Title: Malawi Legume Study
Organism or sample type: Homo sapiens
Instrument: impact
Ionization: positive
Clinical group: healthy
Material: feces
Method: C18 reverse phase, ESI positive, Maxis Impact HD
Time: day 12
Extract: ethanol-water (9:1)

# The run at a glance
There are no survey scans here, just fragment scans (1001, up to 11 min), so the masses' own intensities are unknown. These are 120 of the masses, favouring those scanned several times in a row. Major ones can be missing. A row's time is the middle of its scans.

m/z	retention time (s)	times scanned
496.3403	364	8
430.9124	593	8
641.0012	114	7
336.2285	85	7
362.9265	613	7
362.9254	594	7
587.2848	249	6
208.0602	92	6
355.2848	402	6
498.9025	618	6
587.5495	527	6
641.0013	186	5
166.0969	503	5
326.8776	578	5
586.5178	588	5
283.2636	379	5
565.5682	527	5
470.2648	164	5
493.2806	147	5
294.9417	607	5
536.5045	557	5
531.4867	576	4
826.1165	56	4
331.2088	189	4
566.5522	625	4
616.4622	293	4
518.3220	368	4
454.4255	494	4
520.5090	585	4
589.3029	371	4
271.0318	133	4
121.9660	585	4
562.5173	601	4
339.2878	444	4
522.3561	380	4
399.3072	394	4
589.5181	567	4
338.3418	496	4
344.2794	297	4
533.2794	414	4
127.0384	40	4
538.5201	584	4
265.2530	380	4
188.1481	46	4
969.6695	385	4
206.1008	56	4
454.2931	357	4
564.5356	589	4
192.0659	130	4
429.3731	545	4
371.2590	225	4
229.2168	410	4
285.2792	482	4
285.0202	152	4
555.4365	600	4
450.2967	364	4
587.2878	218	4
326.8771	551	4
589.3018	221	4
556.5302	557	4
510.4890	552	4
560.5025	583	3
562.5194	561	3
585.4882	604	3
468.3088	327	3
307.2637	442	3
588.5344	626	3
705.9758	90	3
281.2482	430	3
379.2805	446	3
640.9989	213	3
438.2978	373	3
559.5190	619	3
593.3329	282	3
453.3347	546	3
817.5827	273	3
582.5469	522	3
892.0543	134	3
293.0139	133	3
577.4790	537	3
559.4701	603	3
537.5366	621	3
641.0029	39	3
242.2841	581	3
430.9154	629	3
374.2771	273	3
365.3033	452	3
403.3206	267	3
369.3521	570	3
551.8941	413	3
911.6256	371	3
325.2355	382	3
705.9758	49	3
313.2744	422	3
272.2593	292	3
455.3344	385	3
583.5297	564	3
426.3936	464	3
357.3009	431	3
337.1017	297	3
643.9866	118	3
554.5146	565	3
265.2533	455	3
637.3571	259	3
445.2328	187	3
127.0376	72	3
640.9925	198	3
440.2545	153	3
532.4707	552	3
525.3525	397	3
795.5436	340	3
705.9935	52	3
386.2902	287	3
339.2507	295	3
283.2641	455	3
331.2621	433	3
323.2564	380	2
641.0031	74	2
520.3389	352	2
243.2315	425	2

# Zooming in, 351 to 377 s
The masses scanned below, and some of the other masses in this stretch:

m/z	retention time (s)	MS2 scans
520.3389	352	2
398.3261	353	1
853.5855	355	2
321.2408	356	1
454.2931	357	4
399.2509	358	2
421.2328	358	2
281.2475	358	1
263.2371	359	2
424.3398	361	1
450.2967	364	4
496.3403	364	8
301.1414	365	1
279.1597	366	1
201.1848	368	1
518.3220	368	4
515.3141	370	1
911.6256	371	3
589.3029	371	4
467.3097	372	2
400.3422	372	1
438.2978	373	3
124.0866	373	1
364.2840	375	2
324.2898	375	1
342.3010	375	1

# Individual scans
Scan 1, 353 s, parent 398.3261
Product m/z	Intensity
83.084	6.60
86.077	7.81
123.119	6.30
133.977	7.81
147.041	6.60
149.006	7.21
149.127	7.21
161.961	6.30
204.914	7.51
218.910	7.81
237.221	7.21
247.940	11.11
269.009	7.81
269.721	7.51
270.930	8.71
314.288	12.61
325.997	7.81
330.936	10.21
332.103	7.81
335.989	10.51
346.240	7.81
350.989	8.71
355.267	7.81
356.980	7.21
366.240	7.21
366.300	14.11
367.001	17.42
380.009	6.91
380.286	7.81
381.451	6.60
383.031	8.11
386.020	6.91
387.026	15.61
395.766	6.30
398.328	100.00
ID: Best ion formula, uncertain: C23H44NO4+. A better scan would help confirm this.

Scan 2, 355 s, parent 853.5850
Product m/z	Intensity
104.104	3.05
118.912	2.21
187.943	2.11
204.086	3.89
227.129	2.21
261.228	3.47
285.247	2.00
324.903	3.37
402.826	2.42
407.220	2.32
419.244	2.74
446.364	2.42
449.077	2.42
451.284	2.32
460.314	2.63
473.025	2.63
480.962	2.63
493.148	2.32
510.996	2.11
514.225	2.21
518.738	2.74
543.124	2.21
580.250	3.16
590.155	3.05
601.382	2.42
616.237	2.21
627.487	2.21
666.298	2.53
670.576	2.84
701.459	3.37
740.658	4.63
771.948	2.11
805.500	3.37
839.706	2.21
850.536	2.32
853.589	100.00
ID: Ion formula C42H86NaO15+; adduct and structure open. Another ion of the same compound would help confirm this.

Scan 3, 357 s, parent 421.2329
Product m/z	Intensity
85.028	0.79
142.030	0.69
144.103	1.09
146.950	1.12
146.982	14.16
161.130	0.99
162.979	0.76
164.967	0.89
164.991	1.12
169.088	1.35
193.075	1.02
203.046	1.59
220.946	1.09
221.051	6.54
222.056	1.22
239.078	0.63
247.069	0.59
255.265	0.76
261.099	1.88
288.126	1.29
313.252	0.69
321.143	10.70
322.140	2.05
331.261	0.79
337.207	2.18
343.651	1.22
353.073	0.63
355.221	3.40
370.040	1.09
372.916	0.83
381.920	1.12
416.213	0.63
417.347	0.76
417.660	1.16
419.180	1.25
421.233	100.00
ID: Fragments: 321.143 C12H27NaO6P+, 146.982 C2H5NaO4P+. [M+Na]+ of C18H39O7P; best candidate, uncertain: Tri(butoxyethyl)phosphate, CCCCOCCOP(=O)(OCCOCCCC)OCCOCCCC. Confidence 0.58. Likely class: Organic phosphoric acids and derivatives.
Ranked candidates for C18H39O7P [M+Na]+: 65% Tri(butoxyethyl)phosphate, CCCCOCCOP(=O)(OCCOCCCC)OCCOCCCC; 35% not listed

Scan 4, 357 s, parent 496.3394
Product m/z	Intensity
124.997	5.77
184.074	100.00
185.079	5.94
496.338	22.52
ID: Ion formula C24H51NO7P+; adduct and structure open. A better scan would help confirm this. Confidence 0.97.

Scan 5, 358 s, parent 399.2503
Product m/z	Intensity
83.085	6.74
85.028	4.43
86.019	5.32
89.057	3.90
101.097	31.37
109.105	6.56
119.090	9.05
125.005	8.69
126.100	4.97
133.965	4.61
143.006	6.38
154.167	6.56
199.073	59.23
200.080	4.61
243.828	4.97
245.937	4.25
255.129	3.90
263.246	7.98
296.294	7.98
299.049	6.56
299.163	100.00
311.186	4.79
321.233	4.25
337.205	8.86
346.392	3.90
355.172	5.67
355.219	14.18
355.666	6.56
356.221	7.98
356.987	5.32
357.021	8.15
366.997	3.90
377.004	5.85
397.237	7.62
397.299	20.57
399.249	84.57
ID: Elutes with scan 3, and the two masses fit one molecule, C18H39O7P, as [M+Na]+ there and [M+H]+ here. Fragment formulas: 299.163 C12H28O6P+, 199.073 C6H16O5P+, 101.097 C6H13O+, 85.028 C4H5O2+, 83.085 C6H11+. [M+H]+ of C18H39O7P; best candidate, uncertain: Tri(butoxyethyl)phosphate, CCCCOCCOP(=O)(OCCOCCCC)OCCOCCCC. Confidence 0.58. Likely class: Organic phosphoric acids and derivatives.
Ranked candidates for C18H39O7P [M+H]+: 68% Tri(butoxyethyl)phosphate, CCCCOCCOP(=O)(OCCOCCCC)OCCOCCCC; 8% tris[1-(2-methylpropoxy)ethyl] phosphate, CC(C)COC(C)OP(=O)(OC(C)OCC(C)C)OC(C)OCC(C)C; 24% not listed

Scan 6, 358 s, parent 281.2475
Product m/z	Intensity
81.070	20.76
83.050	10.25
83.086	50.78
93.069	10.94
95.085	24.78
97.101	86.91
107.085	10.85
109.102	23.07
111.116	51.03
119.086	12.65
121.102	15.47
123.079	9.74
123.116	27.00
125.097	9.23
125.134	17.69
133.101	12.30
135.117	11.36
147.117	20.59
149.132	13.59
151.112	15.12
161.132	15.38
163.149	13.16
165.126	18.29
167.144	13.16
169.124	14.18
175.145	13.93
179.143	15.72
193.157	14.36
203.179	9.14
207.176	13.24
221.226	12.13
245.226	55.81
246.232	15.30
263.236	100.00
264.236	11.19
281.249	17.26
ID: Fragments: 263.236 C18H31O+, 97.101 C7H13+. Ion C18H33O2+, likely [M+H]+ of C18H32O2; structure open. Confidence 0.83. Likely class: Fatty Acyls.

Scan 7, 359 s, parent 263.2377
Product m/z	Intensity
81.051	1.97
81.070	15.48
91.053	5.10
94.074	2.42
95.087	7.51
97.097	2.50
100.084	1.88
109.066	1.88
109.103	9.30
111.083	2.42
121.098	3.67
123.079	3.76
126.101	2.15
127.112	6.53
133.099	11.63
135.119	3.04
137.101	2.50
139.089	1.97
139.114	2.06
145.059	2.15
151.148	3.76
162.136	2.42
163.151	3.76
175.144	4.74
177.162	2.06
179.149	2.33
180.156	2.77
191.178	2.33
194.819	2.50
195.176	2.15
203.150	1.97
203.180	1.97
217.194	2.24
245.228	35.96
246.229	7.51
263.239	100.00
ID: Elutes with scan 6, and the two masses fit one molecule, C18H32O2, as [M+H]+ there and [M+H-H2O]+ here. Going by this scan only: Neutral losses: H2O to 245.228. By mass alone: 151.148 C11H19+, 127.112 C8H15O+, 81.070 C6H9+.

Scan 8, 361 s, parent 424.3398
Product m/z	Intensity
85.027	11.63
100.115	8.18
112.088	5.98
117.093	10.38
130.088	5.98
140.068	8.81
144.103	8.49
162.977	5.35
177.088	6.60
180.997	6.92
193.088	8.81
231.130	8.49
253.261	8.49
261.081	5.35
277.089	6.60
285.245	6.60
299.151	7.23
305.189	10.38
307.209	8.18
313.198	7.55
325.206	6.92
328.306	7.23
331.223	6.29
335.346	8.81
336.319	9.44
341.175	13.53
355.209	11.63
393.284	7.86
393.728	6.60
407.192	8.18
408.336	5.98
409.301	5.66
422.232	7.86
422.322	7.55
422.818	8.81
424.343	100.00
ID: Best ion formula, uncertain: C25H46NO4+. A better scan would help confirm this.

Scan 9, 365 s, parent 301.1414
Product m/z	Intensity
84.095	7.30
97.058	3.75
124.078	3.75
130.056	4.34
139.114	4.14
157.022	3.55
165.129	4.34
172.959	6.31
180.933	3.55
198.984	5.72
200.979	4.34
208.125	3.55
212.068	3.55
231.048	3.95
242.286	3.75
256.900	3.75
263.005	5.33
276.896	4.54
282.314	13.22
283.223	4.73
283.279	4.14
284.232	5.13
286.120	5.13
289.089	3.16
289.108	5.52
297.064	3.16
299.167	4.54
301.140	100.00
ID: Best ion formula, uncertain: C16H22NaO4+. A better scan would help confirm this.

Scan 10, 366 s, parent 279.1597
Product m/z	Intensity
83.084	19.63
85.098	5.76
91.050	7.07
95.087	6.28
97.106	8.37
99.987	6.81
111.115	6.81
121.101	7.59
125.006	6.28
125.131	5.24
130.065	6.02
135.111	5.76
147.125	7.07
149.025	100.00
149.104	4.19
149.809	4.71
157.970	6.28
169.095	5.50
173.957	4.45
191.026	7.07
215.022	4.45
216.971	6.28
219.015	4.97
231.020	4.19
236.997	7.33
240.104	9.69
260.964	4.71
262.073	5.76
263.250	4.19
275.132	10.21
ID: Ion formula C16H23O4+; adduct and structure open. A better scan would help confirm this.

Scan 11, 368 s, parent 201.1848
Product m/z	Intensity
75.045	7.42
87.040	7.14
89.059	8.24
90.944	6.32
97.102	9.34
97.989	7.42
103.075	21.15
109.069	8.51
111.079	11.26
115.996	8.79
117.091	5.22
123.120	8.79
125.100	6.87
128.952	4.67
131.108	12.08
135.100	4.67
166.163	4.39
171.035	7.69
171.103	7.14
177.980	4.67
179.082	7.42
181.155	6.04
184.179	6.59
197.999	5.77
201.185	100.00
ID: Ion C12H25O2+, likely [M+H]+ of C12H24O2; structure open.

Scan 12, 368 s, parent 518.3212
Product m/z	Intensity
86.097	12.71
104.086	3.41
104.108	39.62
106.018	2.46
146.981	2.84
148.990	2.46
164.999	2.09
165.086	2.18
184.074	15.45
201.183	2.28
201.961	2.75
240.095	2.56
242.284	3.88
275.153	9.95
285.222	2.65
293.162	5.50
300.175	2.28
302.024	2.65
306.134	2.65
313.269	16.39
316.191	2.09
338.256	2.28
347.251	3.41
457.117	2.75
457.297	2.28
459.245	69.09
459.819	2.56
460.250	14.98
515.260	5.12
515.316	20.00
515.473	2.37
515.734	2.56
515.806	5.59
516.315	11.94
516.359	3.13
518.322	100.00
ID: Ion formula C24H50NNaO7P+; adduct and structure open. A better scan would help confirm this.

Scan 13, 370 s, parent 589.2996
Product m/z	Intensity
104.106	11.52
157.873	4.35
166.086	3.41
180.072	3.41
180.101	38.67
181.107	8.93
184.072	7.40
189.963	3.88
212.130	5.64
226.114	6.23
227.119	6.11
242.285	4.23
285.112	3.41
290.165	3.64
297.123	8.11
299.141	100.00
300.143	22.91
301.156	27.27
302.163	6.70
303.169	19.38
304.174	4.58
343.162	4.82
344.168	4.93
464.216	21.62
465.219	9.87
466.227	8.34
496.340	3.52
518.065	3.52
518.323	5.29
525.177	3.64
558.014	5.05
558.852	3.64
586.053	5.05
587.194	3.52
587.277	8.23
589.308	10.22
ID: [M+H]+ of C33H40N4O6; a weak lead is C=CC1=C(C)C(Cc2[nH]c(Cc3[nH]c(C=C4NC(=O)C(C)=C4CC)c(C)c3CCC(=O)O)c(CCC(=O)O)c2C)NC1=O or something close to it. Confidence 0.50. Likely class: Tetrapyrroles and derivatives.

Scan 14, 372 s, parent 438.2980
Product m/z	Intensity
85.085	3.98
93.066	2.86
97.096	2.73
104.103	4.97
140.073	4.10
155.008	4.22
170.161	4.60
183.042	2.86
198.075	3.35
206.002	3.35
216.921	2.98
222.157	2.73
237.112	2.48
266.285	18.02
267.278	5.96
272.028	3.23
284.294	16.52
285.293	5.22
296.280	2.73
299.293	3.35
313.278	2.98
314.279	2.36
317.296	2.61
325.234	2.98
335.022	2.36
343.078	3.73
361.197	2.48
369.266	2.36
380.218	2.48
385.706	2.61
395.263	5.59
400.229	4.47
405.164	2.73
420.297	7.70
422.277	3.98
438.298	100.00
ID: Best ion formula, uncertain: C23H45KNO4+. Another ion of the same compound would help confirm this.

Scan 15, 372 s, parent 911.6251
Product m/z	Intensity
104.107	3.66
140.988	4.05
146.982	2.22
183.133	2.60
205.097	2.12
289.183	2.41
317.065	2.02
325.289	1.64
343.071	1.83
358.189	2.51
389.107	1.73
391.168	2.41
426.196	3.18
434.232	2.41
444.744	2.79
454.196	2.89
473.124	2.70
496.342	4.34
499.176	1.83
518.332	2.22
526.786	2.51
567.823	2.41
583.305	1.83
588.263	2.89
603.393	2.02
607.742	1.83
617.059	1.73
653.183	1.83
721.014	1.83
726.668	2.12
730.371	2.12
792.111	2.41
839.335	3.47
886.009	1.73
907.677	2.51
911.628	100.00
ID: Ion formula C45H92NaO16+; adduct and structure open. Another ion of the same compound would help confirm this.

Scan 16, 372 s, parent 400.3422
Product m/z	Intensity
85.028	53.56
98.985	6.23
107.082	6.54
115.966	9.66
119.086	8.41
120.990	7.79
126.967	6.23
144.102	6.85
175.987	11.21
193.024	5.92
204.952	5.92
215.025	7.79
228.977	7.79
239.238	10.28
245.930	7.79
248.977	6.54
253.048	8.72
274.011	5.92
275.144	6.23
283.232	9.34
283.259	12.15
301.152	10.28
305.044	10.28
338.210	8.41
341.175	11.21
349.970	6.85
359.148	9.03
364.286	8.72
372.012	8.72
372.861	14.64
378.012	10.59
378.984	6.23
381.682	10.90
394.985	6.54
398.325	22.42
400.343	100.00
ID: Ion formula C23H46NO4+; adduct and structure open.

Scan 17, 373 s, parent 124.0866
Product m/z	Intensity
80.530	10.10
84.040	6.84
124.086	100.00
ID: Ion formula C6H10N3+; adduct and structure open. A better scan would help confirm this.

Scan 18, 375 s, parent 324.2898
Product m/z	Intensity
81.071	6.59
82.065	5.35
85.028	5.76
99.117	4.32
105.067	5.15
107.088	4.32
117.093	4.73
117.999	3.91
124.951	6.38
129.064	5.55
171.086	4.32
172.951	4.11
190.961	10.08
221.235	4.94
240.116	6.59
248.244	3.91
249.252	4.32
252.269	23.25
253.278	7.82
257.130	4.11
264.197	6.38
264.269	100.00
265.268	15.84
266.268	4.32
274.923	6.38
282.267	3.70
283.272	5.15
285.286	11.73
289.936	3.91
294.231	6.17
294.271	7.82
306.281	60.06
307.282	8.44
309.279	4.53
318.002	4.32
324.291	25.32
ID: Ion formula C20H38NO2+; adduct and structure open. A better scan would help confirm this. Confidence 0.96.

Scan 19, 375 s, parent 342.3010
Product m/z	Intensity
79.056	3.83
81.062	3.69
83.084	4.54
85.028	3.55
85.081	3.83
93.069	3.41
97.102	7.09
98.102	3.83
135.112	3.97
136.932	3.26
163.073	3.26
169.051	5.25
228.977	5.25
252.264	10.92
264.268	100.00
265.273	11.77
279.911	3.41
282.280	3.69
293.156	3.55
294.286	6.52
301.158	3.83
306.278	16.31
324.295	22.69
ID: A weak lead: Cer 20:1;O2, C20H39NO3, [M+H]+. A better scan would help confirm this. Confidence 0.66.

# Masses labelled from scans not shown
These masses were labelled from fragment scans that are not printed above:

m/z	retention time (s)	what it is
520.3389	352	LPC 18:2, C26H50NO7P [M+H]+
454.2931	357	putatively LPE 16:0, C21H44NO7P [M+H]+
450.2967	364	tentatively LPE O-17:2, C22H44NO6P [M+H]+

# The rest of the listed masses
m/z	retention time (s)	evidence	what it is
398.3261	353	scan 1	tentatively C23H44NO4+
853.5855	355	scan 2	probably C42H86NaO15+
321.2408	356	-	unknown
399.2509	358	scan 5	tentatively Tri(butoxyethyl)phosphate, C18H39O7P [M+H]+, usually a lab contaminant
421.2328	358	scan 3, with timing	probably [M+Na]+ of the molecule that gives 399.2509 (tentatively Tri(butoxyethyl)phosphate), usually a lab contaminant
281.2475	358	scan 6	probably C18H32O2 [M+H]+
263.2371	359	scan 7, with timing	probably [M+H-H2O]+ of the molecule that gives 281.2475 (C18H32O2)
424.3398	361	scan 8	tentatively C25H46NO4+
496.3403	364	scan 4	probably C24H51NO7P+
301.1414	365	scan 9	tentatively C16H22NaO4+
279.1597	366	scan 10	probably C16H23O4+
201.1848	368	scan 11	probably C12H24O2 [M+H]+
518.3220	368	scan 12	probably C24H50NNaO7P+
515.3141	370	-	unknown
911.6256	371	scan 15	probably C45H92NaO16+
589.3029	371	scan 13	tentatively C=CC1=C(C)C(Cc2[nH]c(Cc3[nH]c(C=C4NC(=O)C(C)=C4CC)c(C)c3CCC(=O)O)c(CCC(=O)O)c2C)NC1=O or an isomer, C33H40N4O6 [M+H]+
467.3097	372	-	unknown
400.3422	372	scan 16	probably C23H46NO4+
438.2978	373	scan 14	tentatively C23H45KNO4+
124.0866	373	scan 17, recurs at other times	probably C6H10N3+ (perhaps background, or a peak's tail)
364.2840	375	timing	probably [M+Na]+ of the molecule that gives 342.3010 (tentatively Cer 20:1;O2)
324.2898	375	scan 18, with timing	probably [M+H-H2O]+ of the molecule that gives 342.3010 (tentatively Cer 20:1;O2)
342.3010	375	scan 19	tentatively Cer 20:1;O2, C20H39NO3 [M+H]+

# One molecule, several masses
- At 358 s, 2 masses probably come from one molecule, tentatively Tri(butoxyethyl)phosphate (C18H39O7P), usually a lab contaminant: 399.2509 [M+H]+ and 421.2328 [M+Na]+.
- At 358 s, 2 masses probably come from one molecule, C18H32O2: 281.2475 [M+H]+ and 263.2371 [M+H-H2O]+.
- At 375 s, 3 masses probably come from one molecule, tentatively Cer 20:1;O2 (C20H39NO3): 342.3010 [M+H]+, 364.2840 [M+Na]+ and 324.2898 [M+H-H2O]+.